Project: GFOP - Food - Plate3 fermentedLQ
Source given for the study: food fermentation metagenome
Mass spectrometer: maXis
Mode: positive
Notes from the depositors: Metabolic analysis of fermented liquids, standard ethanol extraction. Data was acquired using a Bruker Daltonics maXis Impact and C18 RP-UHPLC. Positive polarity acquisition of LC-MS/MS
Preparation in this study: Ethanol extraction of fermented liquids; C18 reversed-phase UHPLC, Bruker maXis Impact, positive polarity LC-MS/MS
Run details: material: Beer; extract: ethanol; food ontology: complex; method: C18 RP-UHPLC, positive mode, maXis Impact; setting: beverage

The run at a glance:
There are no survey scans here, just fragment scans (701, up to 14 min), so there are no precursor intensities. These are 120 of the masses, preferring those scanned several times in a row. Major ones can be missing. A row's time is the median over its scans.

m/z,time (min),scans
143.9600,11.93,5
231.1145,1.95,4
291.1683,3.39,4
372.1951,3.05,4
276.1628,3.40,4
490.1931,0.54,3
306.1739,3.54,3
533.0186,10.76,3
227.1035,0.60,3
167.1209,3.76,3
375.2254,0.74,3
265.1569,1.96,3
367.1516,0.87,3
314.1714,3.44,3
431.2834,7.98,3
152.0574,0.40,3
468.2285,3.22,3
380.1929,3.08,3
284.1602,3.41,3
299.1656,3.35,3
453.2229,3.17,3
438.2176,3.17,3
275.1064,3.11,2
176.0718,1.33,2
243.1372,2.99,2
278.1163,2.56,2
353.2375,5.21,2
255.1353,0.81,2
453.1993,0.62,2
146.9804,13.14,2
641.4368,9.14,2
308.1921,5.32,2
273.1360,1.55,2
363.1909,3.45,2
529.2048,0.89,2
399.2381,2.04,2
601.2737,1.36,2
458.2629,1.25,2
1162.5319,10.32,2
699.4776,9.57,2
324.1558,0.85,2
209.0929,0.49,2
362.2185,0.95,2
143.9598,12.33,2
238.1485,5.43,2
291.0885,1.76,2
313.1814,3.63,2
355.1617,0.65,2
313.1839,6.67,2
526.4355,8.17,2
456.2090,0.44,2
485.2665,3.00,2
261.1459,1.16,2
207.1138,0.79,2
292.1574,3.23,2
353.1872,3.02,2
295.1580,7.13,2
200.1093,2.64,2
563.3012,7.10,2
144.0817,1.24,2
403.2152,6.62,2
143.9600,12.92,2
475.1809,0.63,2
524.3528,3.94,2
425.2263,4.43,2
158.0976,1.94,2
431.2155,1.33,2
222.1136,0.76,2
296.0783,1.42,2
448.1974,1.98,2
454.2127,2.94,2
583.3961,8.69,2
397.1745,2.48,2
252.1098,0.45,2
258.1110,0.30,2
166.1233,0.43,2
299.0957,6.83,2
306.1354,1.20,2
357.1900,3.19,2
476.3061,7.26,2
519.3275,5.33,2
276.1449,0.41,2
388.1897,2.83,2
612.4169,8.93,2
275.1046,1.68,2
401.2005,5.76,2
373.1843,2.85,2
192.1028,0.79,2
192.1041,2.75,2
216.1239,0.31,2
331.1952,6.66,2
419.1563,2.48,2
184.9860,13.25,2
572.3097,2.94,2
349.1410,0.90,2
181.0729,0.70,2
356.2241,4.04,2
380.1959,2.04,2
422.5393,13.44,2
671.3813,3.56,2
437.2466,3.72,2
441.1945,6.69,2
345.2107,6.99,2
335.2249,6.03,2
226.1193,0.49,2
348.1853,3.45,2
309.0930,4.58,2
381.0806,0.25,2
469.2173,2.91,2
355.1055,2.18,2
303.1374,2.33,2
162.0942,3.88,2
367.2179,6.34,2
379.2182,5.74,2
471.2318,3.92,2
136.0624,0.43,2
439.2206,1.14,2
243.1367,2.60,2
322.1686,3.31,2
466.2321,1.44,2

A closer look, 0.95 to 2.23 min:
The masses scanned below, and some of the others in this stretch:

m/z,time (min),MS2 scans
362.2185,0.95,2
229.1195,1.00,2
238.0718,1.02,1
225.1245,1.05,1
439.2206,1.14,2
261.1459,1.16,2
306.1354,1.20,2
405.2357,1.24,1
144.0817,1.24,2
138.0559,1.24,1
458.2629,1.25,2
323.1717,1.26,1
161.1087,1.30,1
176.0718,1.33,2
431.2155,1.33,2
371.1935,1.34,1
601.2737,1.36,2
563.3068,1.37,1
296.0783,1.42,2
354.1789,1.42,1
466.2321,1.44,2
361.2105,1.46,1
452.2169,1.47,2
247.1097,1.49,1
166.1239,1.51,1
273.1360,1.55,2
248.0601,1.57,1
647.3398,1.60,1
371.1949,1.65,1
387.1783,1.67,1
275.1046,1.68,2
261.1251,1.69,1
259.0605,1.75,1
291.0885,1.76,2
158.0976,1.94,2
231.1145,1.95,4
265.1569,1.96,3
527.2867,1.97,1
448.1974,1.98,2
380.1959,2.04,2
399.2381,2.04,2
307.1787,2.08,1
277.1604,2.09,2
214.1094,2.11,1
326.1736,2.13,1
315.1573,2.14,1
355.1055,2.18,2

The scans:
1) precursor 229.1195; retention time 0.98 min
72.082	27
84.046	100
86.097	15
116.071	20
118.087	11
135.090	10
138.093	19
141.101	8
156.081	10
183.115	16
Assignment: Ion formula C10H17N2O4+; adduct and structure open. Confidence 1.00.
Peaks:
  72.082: C4H10N+
  84.046: C4H6NO+
  86.097: C5H12N+
  116.071: C5H10NO2+
  118.087: C5H12NO2+
  138.093: C8H12NO+ (C2H5NO3 lost)
  183.115: C9H15N2O2+ (CH2O2 lost)
Candidates for C10H16N2O4 [M+H]+, with the chance of each:
  3-(3,6-dioxo-5-propan-2-ylpiperazin-2-yl)propanoic acid, CC(C)C1NC(=O)C(CCC(=O)O)NC1=O (0.18)
  Pyroglutamylvaline, CC(C)C(NC(=O)C1CCC(=O)N1)C(=O)O (0.13)
  not listed (0.69)

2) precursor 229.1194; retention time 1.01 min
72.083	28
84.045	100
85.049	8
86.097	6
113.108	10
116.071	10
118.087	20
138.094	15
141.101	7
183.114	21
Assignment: Ion formula C10H17N2O4+; adduct and structure open. Confidence 1.00.
Peaks:
  72.083: C4H10N+
  84.045: C4H6NO+
  86.097: C5H12N+
  113.108: C6H13N2+
  116.071: C5H10NO2+
  118.087: C5H12NO2+
  138.094: C8H12NO+ (C2H5NO3 lost)
  183.114: C9H15N2O2+ (CH2O2 lost)
Candidates for C10H16N2O4 [M+H]+, with the chance of each:
  Pyroglutamylvaline, CC(C)C(NC(=O)C1CCC(=O)N1)C(=O)O (0.29)
  3-(3,6-dioxo-5-propan-2-ylpiperazin-2-yl)propanoic acid, CC(C)C1NC(=O)C(CCC(=O)O)NC1=O (0.07)
  not listed (0.64)

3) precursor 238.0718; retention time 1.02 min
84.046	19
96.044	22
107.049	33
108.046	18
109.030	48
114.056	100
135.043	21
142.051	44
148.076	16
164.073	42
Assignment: Ion formula probably C11H12NO5+. Confidence 0.83.
Peaks:
  84.046: C4H6NO+
  96.044: C5H6NO+
  107.049: C7H7O+
  108.046: C6H6NO+
  109.030: C6H5O2+
  114.056: C5H8NO2+
  142.051: C6H8NO3+ (C5H4O2 lost)
  148.076: C9H10NO+ (C2H2O4 lost)
  164.073: C9H10NO2+ (C2H2O3 lost)
Candidates for C11H11NO5 [M+H]+, with the chance of each:
  O=C(CN1C(=O)CCC1C(=O)O)c1ccco1 (0.19)
  2-(2,3-dihydro-1,4-benzodioxine-3-carbonylamino)acetic acid, O=C(O)CNC(=O)C1COc2ccccc2O1 (0.05)
  not listed (0.76)

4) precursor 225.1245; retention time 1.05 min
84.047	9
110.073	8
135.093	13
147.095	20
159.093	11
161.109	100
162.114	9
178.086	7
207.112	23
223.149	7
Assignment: Ion C11H17N2O3+, likely [M+H]+ of C11H16N2O3; structure open. Confidence 0.91.
Peaks:
  135.093: C8H11N2+ (C3H6O3 lost)
  159.093: C10H11N2+
  161.109: C10H13N2+ (CH2O2 + H2O lost)
  178.086: C10H12NO2+ (CH5NO lost)

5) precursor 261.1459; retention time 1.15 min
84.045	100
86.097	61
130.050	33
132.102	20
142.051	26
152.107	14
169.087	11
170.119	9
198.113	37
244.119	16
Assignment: Tentative: gamma-Glutamylleucine (C11H20N2O5, [M+H]+), CC(C)CC(NC(=O)CCC(N)C(=O)O)C(=O)O, or a close isomer.
Peaks:
  84.045: C4H6NO+
  86.097: C5H12N+
  130.050: C5H8NO3+
  132.102: C6H14NO2+
  142.051: C6H8NO3+
  152.107: C9H14NO+
  170.119: C9H16NO2+ (C2H5NO3 lost)
  198.113: C10H16NO3+ (CH5NO2 lost)

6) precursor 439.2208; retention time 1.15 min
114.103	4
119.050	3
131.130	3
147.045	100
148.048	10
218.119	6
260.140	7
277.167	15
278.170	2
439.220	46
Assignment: Ion C20H31N4O7+, likely [M+H]+ of C20H30N4O7; structure open. Confidence 0.98.
Peaks:
  114.103: C5H12N3+
  147.045: C9H7O2+
  218.119: C13H16NO2+
  260.140: C14H18N3O2+
  277.167: C14H21N4O2+
  439.220: C20H31N4O7+ precursor
Candidates for C20H30N4O7 [M+H]+, with the chance of each:
  N=C(N)NCCCCNC(=O)C=Cc1ccc(OC2OC(CO)C(O)C(O)C2O)cc1 (in silico) (0.21)
  not listed (0.79)

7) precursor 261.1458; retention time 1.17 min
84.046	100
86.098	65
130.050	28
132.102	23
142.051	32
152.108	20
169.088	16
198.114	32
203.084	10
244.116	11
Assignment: [M+H]+ of C11H20N2O5; probably gamma-Glutamylleucine, CC(C)CC(NC(=O)CCC(N)C(=O)O)C(=O)O or a near isomer. Confidence 0.88.
Peaks:
  84.046: C4H6NO+
  86.098: C5H12N+
  130.050: C5H8NO3+
  132.102: C6H14NO2+
  142.051: C6H8NO3+
  152.108: C9H14NO+
  169.088: C9H13O3+ (C2H8N2O2 lost)
  198.114: C10H16NO3+ (CH5NO2 lost)
Candidates for C11H20N2O5 [M+H]+, with the chance of each:
  gamma-Glutamylleucine, CC(C)CC(NC(=O)CCC(N)C(=O)O)C(=O)O (0.46)
  gamma-Glu-Ile, CCC(C)C(NC(=O)CCC(N)C(=O)O)C(=O)O (0.05)
  CC(C)CC(NC(CCC(N)=O)C(=O)O)C(=O)O (0.04)
  Glu-Leu, CC(C)CC(NC(=O)C(N)CCC(=O)O)C(=O)O (0.03)
  not listed (0.42)

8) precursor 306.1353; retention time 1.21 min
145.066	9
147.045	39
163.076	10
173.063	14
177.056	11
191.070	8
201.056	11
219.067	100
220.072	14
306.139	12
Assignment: Ion formula C16H20NO5+; adduct and structure open. Confidence 1.00.
Peaks:
  145.066: C10H9O+
  147.045: C9H7O2+
  163.076: C10H11O2+
  177.056: C10H9O3+
  191.070: C11H11O3+
  201.056: C12H9O3+
  219.067: C12H11O4+ (C4H9NO lost)
  306.139: C16H20NO5+ precursor

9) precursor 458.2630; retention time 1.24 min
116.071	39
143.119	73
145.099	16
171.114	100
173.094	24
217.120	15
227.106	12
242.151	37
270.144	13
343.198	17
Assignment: Ion C20H36N5O7+, likely [M+H]+ of C20H35N5O7; structure open. Confidence 0.97.
Peaks:
  116.071: C5H10NO2+
  143.119: C7H15N2O+
  145.099: C6H13N2O2+
  171.114: C8H15N2O2+
  173.094: C7H13N2O3+
  217.120: C9H17N2O4+
  227.106: C10H15N2O4+
  242.151: C11H20N3O3+
  343.198: C15H27N4O5+

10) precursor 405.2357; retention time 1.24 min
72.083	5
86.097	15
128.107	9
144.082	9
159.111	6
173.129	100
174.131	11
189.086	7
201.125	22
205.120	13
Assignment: [M+H]+ of C17H32N4O7; a weak lead is CC(C)CC(NC(=O)C(NC(=O)C(N)CO)C(C)C)C(=O)NC(CO)C(=O)O or something close to it. Confidence 0.52. Likely class: Polypeptides.
Peaks:
  86.097: C5H12N+
  128.107: C7H14NO+
  144.082: C10H10N+
  173.129: C8H17N2O2+
  201.125: C9H17N2O3+
  205.120: C8H17N2O4+

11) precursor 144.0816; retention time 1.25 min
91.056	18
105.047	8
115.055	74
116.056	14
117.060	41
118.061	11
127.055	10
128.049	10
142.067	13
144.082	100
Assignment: Ion formula C10H10N+; adduct and structure open. Confidence 1.00.
Peaks:
  91.056: C7H7+ (C3H3N lost)
  115.055: C9H7+ (CH3N lost)
  127.055: C10H7+ (NH3 lost)
  128.049: C9H6N+ (CH4 lost)
  144.082: C10H10N+ precursor

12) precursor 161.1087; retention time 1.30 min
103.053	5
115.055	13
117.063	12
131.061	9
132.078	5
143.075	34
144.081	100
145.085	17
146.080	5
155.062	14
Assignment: [M+H]+ of C10H12N2, probably Tryptamine, NCCc1c[nH]c2ccccc12. Confidence 0.80.
Peaks:
  115.055: C9H7+ (CH6N2 lost)
  131.061: C8H7N2+ (C2H6 lost)
  144.081: C10H10N+ (NH3 lost)
Candidates for C10H12N2 [M+H]+, with the chance of each:
  Tryptamine, NCCc1c[nH]c2ccccc12 (0.80)
  not listed (0.20)

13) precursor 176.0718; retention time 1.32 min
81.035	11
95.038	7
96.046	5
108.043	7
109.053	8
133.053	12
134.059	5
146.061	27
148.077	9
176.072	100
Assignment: Ion formula C10H10NO2+; adduct and structure open. Confidence 0.99.
Peaks:
  81.035: C5H5O+ (C5H5NO lost)
  96.046: C5H6NO+ (C5H4O lost)
  146.061: C9H8NO+ (CH2O lost)
  148.077: C9H10NO+ (CO lost)
  176.072: C10H10NO2+ precursor

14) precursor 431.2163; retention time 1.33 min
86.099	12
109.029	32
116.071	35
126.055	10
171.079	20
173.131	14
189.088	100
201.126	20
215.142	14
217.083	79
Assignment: Ion C18H31N4O8+, likely [M+H]+ of C18H30N4O8; structure open. Confidence 0.92.
Peaks:
  109.029: C6H5O2+
  116.071: C5H10NO2+
  126.055: C6H8NO2+
  171.079: C7H11N2O3+
  173.131: C8H17N2O2+
  189.088: C7H13N2O4+
  201.126: C9H17N2O3+
  215.142: C10H19N2O3+
  217.083: C8H13N2O5+

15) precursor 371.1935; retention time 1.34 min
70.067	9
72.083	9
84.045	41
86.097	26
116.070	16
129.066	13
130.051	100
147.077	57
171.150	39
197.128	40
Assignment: Ion C16H27N4O6+, likely [M+H]+ of C16H26N4O6; structure open. Confidence 0.77.
Peaks:
  84.045: C4H6NO+
  86.097: C5H12N+
  129.066: C5H9N2O2+
  130.051: C5H8NO3+
  147.077: C5H11N2O3+
  171.150: C9H19N2O+
  197.128: C10H17N2O2+
Candidates for C16H26N4O6 [M+H]+, with the chance of each:
  CC(C)CC(NC(=O)C1CCC(=O)N1)C(=O)NC(CCC(N)=O)C(=O)O (in silico) (0.07)
  CCC(C)C(NC(=O)C1CCC(=O)N1)C(=O)NC(CCC(N)=O)C(=O)O (in silico) (0.05)
  not listed (0.88)

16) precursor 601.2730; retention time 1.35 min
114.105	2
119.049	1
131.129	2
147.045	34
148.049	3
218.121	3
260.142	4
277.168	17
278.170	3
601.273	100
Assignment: Ion C26H41N4O12+, likely [M+H]+ of C26H40N4O12; structure open. Confidence 0.92.
Peaks:
  131.129: C5H15N4+
  147.045: C9H7O2+
  218.121: C13H16NO2+
  260.142: C14H18N3O2+
  277.168: C14H21N4O2+
  601.273: C26H41N4O12+ precursor
Candidates for C26H40N4O12 [M+H]+, with the chance of each:
  N=C(N)NCCCCNC(=O)C=Cc1ccc(OC2OC(CO)C(O)C(O)C2OC2OC(CO)C(O)C(O)C2O)cc1 (in silico) (0.16)
  N=C(N)NCCCCNC(=O)C=Cc1ccc(OC2OC(CO)C(OC3OC(CO)C(O)C(O)C3O)C(O)C2O)cc1 (in silico) (0.05)
  N=C(N)NCCCCNC(=O)C=Cc1ccc(OC2OC(COC3OC(CO)C(O)C(O)C3O)C(O)C(O)C2O)cc1 (in silico) (0.03)
  not listed (0.76)

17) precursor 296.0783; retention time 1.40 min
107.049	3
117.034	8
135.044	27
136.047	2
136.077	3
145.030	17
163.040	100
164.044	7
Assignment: Ion formula C13H14NO7+; adduct and structure open. Confidence 1.00. Likely class: Carboxylic acids and derivatives.
Peaks:
  117.034: C8H5O+
  135.044: C8H7O2+
  145.030: C9H5O2+
  163.040: C9H7O3+

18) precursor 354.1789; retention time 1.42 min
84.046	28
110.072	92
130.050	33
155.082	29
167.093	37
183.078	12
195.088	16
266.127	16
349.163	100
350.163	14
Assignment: Low-mass fragments fit 84.046 C4H6NO+. Often a marker: 84.046 (glutamate or glutamine fragment); isomers are possible. No confident formula. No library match.

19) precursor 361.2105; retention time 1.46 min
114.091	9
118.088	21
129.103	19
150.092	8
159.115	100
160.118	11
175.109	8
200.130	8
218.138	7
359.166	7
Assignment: Ion formula probably C15H29N4O6+. Confidence 0.66.
Peaks:
  118.088: C5H12NO2+
  129.103: C6H13N2O+
  150.092: C9H12NO+
  159.115: C7H15N2O2+
  175.109: C7H15N2O3+
  200.130: C10H18NO3+
Candidates for C15H28N4O6 [M+H]+, with the chance of each:
  CC(C)C(NC(=O)CNC(=O)C(NC(=O)C(N)CO)C(C)C)C(=O)O (in silico) (0.11)
  not listed (0.89)

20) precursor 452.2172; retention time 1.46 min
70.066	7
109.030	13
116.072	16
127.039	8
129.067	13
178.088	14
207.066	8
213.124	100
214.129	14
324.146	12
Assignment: Ion C20H30N5O7+, likely [M+H]+ of C20H29N5O7; structure open. Confidence 0.92.
Peaks:
  70.066: C4H8N+
  109.030: C6H5O2+
  116.072: C5H10NO2+
  127.039: C6H7O3+
  129.067: C5H9N2O2+
  178.088: C10H12NO2+
  207.066: C11H11O4+
  213.124: C10H17N2O3+
Candidates for C20H29N5O7 [M+H]+, with the chance of each:
  NC(=O)CCC(NC(=O)C1CCC(=O)N1)C(=O)N1CCCC1C(=O)N1CCCC1C(=O)O (in silico) (0.21)
  not listed (0.79)

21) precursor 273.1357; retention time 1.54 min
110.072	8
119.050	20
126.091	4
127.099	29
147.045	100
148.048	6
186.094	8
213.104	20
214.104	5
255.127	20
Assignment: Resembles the [M+H]+ spectrum of Coumaroyl agmatine (NC(N)=NCCCCNC(=O)C=Cc1ccc(O)cc1, m/z 277.1659); the precursor differs by -H4. (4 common, 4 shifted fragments) So [M+H]+ of C14H16N4O2. Treat the relationship as a lead only.
Peaks:
  110.072: C5H8N3+
  119.050: C8H7O+
  127.099: C5H11N4+
  147.045: C9H7O2+
  213.104: C13H13N2O+ (CH4N2O lost)

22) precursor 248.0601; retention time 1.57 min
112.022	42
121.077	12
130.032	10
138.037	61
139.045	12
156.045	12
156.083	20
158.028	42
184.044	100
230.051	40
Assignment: Ion formula probably C9H14NO5S+. Confidence 0.67.
Peaks:
  112.022: C5H6NS+
  130.032: C5H8NOS+
  138.037: C7H8NS+
  139.045: C4H11O3S+
  158.028: C6H8NO2S+ (C3H6O3 lost)
  184.044: C8H10NO2S+ (CH2O2 + H2O lost)
  230.051: C9H12NO4S+ (H2O lost)

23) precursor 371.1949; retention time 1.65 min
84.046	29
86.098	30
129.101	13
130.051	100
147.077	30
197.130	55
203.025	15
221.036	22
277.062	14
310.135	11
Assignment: Low-mass fragments fit 86.098 C5H12N+, 84.046 C4H6NO+. Often a marker: 86.098 (leucine or isoleucine immonium), 84.046 (glutamate or glutamine fragment); isomers are possible. No confident formula. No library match.

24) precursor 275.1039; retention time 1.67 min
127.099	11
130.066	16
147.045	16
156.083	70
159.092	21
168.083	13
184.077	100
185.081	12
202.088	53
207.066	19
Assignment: Candidate ion formulas, none certain: C14H15N2O4+, score 0.86. Top candidate: [M+H]+ of C14H14N2O4. Under C14H15N2O4+: peaks explained: 207.066 C11H11O4+, 202.088 C12H12NO2+, 184.077 C12H10NO+, 168.083 C12H10N+, 159.092 C10H11N2+, 156.083 C11H10N+, 147.045 C9H7O2+, 130.066 C9H8N+. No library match.

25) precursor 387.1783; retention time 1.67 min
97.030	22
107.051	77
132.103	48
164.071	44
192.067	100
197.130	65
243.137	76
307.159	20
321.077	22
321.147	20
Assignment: Low-mass fragments fit 97.030 C5H5O2+. No confident formula. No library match.

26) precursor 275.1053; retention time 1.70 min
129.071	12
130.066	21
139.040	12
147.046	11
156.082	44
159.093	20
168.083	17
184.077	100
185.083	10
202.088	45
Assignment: Candidate ion formulas, none certain: C14H15N2O4+, score 0.81. Top candidate: [M+H]+ of C14H14N2O4. Under C14H15N2O4+: fragment formulas: 202.088 C12H12NO2+, 184.077 C12H10NO+, 168.083 C12H10N+, 159.093 C10H11N2+, 156.082 C11H10N+, 147.046 C9H7O2+, 139.040 C7H7O3+, 130.066 C9H8N+, 129.071 C10H9+. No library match.

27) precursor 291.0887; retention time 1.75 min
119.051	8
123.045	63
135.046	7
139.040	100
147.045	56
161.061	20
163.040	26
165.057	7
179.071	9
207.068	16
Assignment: [M+H]+ of epicatechin (C15H14O6); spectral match. Oc1cc(O)c2c(c1)OC(c1ccc(O)c(O)c1)C(O)C2 Could also be 3`,4,4`,5,7-Pentahydroxyflavan (Oc1cc(O)c2c(c1)OC(c1ccc(O)c(O)c1)CC2O).
Peaks:
  119.051: C8H7O+
  123.045: C7H7O2+
  135.046: C8H7O2+
  139.040: C7H7O3+
  147.045: C9H7O2+
  161.061: C10H9O2+
  163.040: C9H7O3+
  165.057: C9H9O3+
  179.071: C10H11O3+
  207.068: C11H11O4+ (C4H4O2 lost)

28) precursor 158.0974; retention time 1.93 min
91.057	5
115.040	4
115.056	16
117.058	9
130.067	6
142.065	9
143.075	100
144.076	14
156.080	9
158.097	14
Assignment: Ion formula C11H12N+; adduct and structure open. Possibly formed in the source. Confidence 1.00.
Peaks:
  115.056: C9H7+ (C2H5N lost)
  130.067: C9H8N+ (C2H4 lost)
  142.065: C10H8N+ (CH4 lost)
  158.097: C11H12N+ precursor

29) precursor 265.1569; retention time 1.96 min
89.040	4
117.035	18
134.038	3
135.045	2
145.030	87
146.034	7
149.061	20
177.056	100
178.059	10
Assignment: [M+H]+, C14H20N2O3, COc1cc(C=CC(=O)NCCCCN)ccc1O, Feruloylputrescine [level 2].
Peaks:
  89.040: C7H5+
  117.035: C8H5O+
  135.045: C8H7O2+
  145.030: C9H5O2+
  149.061: C9H9O2+ from *C=Cc1ccc(O)c(OC)c1
  177.056: C10H9O3+ feruloyl acylium

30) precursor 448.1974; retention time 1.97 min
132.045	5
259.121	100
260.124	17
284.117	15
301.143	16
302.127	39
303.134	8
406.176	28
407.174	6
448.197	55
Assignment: [M+H]+ of C19H25N7O6; best candidate, uncertain: NC1=NC2NCC(CNc3ccc(C(=O)NC(CCC(=O)O)C(=O)O)cc3)NC2C(=O)N1. Confidence 0.57.
Peaks:
  132.045: C8H6NO+
  302.127: C14H16N5O3+
  406.176: C18H24N5O6+ (CH2N2 lost)
  407.174: C17H23N6O6+ (C2H3N lost)
  448.197: C19H26N7O6+ precursor
Candidates for C19H25N7O6 [M+H]+, with the chance of each:
  NC1=NC2NCC(CNc3ccc(C(=O)NC(CCC(=O)O)C(=O)O)cc3)NC2C(=O)N1 (0.57)
  not listed (0.43)

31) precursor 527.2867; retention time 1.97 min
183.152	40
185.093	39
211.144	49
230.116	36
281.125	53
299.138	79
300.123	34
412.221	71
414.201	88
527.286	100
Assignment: No confident formula. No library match.

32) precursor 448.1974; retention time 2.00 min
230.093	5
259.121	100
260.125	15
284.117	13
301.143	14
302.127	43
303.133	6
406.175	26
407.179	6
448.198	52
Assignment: [M+H]+ of C19H25N7O6; best candidate, uncertain: NC1=NC2NCC(CNc3ccc(C(=O)NC(CCC(=O)O)C(=O)O)cc3)NC2C(=O)N1. Confidence 0.57.
Peaks:
  230.093: C12H12N3O2+
  302.127: C14H16N5O3+
  406.175: C18H24N5O6+ (CH2N2 lost)
  448.198: C19H26N7O6+ precursor
Candidates for C19H25N7O6 [M+H]+, with the chance of each:
  NC1=NC2NCC(CNc3ccc(C(=O)NC(CCC(=O)O)C(=O)O)cc3)NC2C(=O)N1 (0.57)
  not listed (0.43)

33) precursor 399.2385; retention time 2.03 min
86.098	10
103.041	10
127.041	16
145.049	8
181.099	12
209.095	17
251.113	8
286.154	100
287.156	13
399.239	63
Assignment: Ion C17H31N6O5+, likely [M+H]+ of C17H30N6O5; structure open. Confidence 0.74.
Peaks:
  86.098: C5H12N+
  127.041: C6H7O3+
  181.099: C9H13N2O2+
  209.095: C10H13N2O3+
  286.154: C11H20N5O4+
  399.239: C17H31N6O5+ precursor

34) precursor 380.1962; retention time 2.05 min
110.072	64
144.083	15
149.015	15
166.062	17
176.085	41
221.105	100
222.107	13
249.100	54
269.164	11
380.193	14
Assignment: Ion formula C17H26N5O5+; adduct and structure open. Confidence 1.00.
Peaks:
  110.072: C5H8N3+
  144.083: C10H10N+
  166.062: C7H8N3O2+
  221.105: C10H13N4O2+
  249.100: C11H13N4O3+
  269.164: C12H21N4O3+
  380.193: C17H26N5O5+ precursor

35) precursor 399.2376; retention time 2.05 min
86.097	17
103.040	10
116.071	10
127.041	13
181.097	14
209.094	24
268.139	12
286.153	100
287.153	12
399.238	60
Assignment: Ion C17H31N6O5+, likely [M+H]+ of C17H30N6O5; structure open. Confidence 0.74.
Peaks:
  86.097: C5H12N+
  103.040: C4H7O3+
  116.071: C5H10NO2+
  127.041: C6H7O3+
  209.094: C10H13N2O3+
  286.153: C11H20N5O4+
  287.153: C15H19N4O2+
  399.238: C17H31N6O5+ precursor

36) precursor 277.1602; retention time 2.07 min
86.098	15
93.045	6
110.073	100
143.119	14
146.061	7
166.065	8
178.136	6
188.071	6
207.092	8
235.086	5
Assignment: Low-mass fragments fit 86.098 C5H12N+. Candidate ion formulas, none certain: C12H25N2O3S+, score 0.09. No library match.

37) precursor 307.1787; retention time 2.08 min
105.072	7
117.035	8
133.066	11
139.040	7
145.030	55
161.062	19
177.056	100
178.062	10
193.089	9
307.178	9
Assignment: [M+H]+ of C15H22N4O3; probably Feruloyl agmatine, COc1cc(C=CC(=O)NCCCCNC(=N)N)ccc1O or a near isomer. Confidence 0.90.
Peaks:
  117.035: C8H5O+
  133.066: C9H9O+
  139.040: C7H7O3+
  145.030: C9H5O2+
  161.062: C10H9O2+
  177.056: C10H9O3+
  307.178: C15H23N4O3+ precursor
Candidates for C15H22N4O3 [M+H]+, with the chance of each:
  Feruloyl agmatine, COc1cc(C=CC(=O)NCCCCNC(=N)N)ccc1O (0.41)
  not listed (0.59)

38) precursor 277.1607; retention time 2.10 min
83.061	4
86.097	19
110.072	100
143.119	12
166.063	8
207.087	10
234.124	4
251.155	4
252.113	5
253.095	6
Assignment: Low-mass fragments fit 86.097 C5H12N+. Often a marker: 86.097 (leucine or isoleucine immonium); isomers are possible. Candidate ion formulas, none certain: C12H25N2O3S+, score 0.20. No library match.

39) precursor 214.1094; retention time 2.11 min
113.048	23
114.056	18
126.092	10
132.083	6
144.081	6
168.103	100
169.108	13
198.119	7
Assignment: Ion C10H16NO4+, likely [M+H]+ of C10H15NO4; structure open. Confidence 0.82.
Peaks:
  114.056: C5H8NO2+
  126.092: C7H12NO+ (C3H4O3 lost)
  132.083: C9H10N+
  168.103: C9H14NO2+ (CH2O2 lost)

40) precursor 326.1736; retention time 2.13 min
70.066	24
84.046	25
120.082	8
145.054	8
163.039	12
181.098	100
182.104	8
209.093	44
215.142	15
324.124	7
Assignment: Ion formula C15H24N3O5+; adduct and structure open. Confidence 1.00.
Peaks:
  70.066: C4H8N+
  84.046: C4H6NO+
  120.082: C8H10N+
  181.098: C9H13N2O2+
  209.093: C10H13N2O3+
  215.142: C10H19N2O3+
Candidates, with the chance of each:
  Glu-Pro-Val, CC(C)C(NC(=O)C1CCCN1C(=O)C(N)CCC(=O)O)C(=O)O as [M+H-H2O]+ (0.17)
  CC(C)C(NC(=O)C1CCCN1C(=O)C1CCC(=O)N1)C(=O)O as [M+H]+ (in silico) (0.05)
  CCCC(NC(=O)C1CCCN1C(=O)C1CCC(=O)N1)C(=O)O as [M+H]+ (in silico) (0.03)
  not listed (0.75)

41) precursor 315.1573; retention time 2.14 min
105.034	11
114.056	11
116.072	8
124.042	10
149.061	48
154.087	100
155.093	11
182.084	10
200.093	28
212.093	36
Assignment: Low-mass fragments fit 116.072 C5H10NO2+, 114.056 C5H8NO2+. No confident formula. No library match.

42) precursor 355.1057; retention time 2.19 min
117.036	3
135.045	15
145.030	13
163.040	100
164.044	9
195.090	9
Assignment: [M+H]+ of Chlorogenic Acid (C16H18O9); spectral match. C1(O)CC(O)(C(=O)O)CC(OC(=O)C=Cc2ccc(O)c(O)c2)C1O The spectrum does not separate it from Cryptochlorogenic acid (O=C(C=Cc1ccc(O)c(O)c1)OC1C(O)CC(O)(C(=O)O)CC1O).
Peaks:
  135.045: C8H7O2+
  145.030: C9H5O2+
  163.040: C9H7O3+

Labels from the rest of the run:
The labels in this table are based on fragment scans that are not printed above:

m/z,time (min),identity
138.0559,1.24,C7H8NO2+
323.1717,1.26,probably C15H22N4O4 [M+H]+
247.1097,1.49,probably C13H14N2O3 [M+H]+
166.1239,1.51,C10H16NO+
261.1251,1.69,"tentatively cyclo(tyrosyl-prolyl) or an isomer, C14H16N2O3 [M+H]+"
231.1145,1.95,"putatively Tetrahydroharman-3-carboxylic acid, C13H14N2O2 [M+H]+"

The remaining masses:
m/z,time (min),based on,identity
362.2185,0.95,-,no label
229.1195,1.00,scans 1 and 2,C10H17N2O4+
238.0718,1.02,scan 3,tentatively C11H12NO5+
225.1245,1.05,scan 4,probably C11H16N2O3 [M+H]+
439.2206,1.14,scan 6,probably C20H30N4O7 [M+H]+
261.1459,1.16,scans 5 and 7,"likely gamma-Glutamylleucine or an isomer, C11H20N2O5 [M+H]+"
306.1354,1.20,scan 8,C16H20NO5+
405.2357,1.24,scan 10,"tentatively CC(C)CC(NC(=O)C(NC(=O)C(N)CO)C(C)C)C(=O)NC(CO)C(=O)O or an isomer, C17H32N4O7 [M+H]+"
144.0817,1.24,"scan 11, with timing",probably [M+H-NH3]+ of the molecule that gives 161.1087 (likely Tryptamine)
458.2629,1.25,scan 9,probably C20H35N5O7 [M+H]+
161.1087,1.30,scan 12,"likely Tryptamine, C10H12N2 [M+H]+"
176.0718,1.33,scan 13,C10H10NO2+
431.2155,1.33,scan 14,probably C18H30N4O8 [M+H]+
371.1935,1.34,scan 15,probably C16H26N4O6 [M+H]+
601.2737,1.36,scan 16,probably C26H40N4O12 [M+H]+
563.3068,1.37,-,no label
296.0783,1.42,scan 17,C13H14NO7+
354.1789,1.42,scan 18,no label
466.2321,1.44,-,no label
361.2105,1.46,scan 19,tentatively C15H29N4O6+
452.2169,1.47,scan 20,probably C20H29N5O7 [M+H]+
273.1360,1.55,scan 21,probably C14H16N4O2 [M+H]+
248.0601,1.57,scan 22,tentatively C9H14NO5S+
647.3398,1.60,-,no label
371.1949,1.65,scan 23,no label
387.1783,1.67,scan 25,no label
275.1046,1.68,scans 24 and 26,no label
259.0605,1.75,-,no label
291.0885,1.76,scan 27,"putatively epicatechin or an isomer, C15H14O6 [M+H]+"
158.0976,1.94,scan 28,C11H12N+
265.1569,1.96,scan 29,"putatively Feruloylputrescine, C14H20N2O3 [M+H]+"
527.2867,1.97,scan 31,no label
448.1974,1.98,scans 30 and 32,"tentatively NC1=NC2NCC(CNc3ccc(C(=O)NC(CCC(=O)O)C(=O)O)cc3)NC2C(=O)N1, C19H25N7O6 [M+H]+"
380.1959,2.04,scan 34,C17H26N5O5+
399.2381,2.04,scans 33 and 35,probably C17H30N6O5 [M+H]+
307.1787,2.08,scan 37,"likely Feruloyl agmatine or an isomer, C15H22N4O3 [M+H]+"
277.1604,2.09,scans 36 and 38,no label
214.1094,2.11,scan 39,probably C10H15NO4 [M+H]+
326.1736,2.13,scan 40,C15H24N3O5+
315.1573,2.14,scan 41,no label
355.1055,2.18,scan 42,"putatively Chlorogenic Acid or an isomer, C16H18O9 [M+H]+"

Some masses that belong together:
- At 1.30 min, 2 masses probably come from one molecule, likely Tryptamine (C10H12N2): 161.1087 [M+H]+ and 144.0817 [M+H-NH3]+.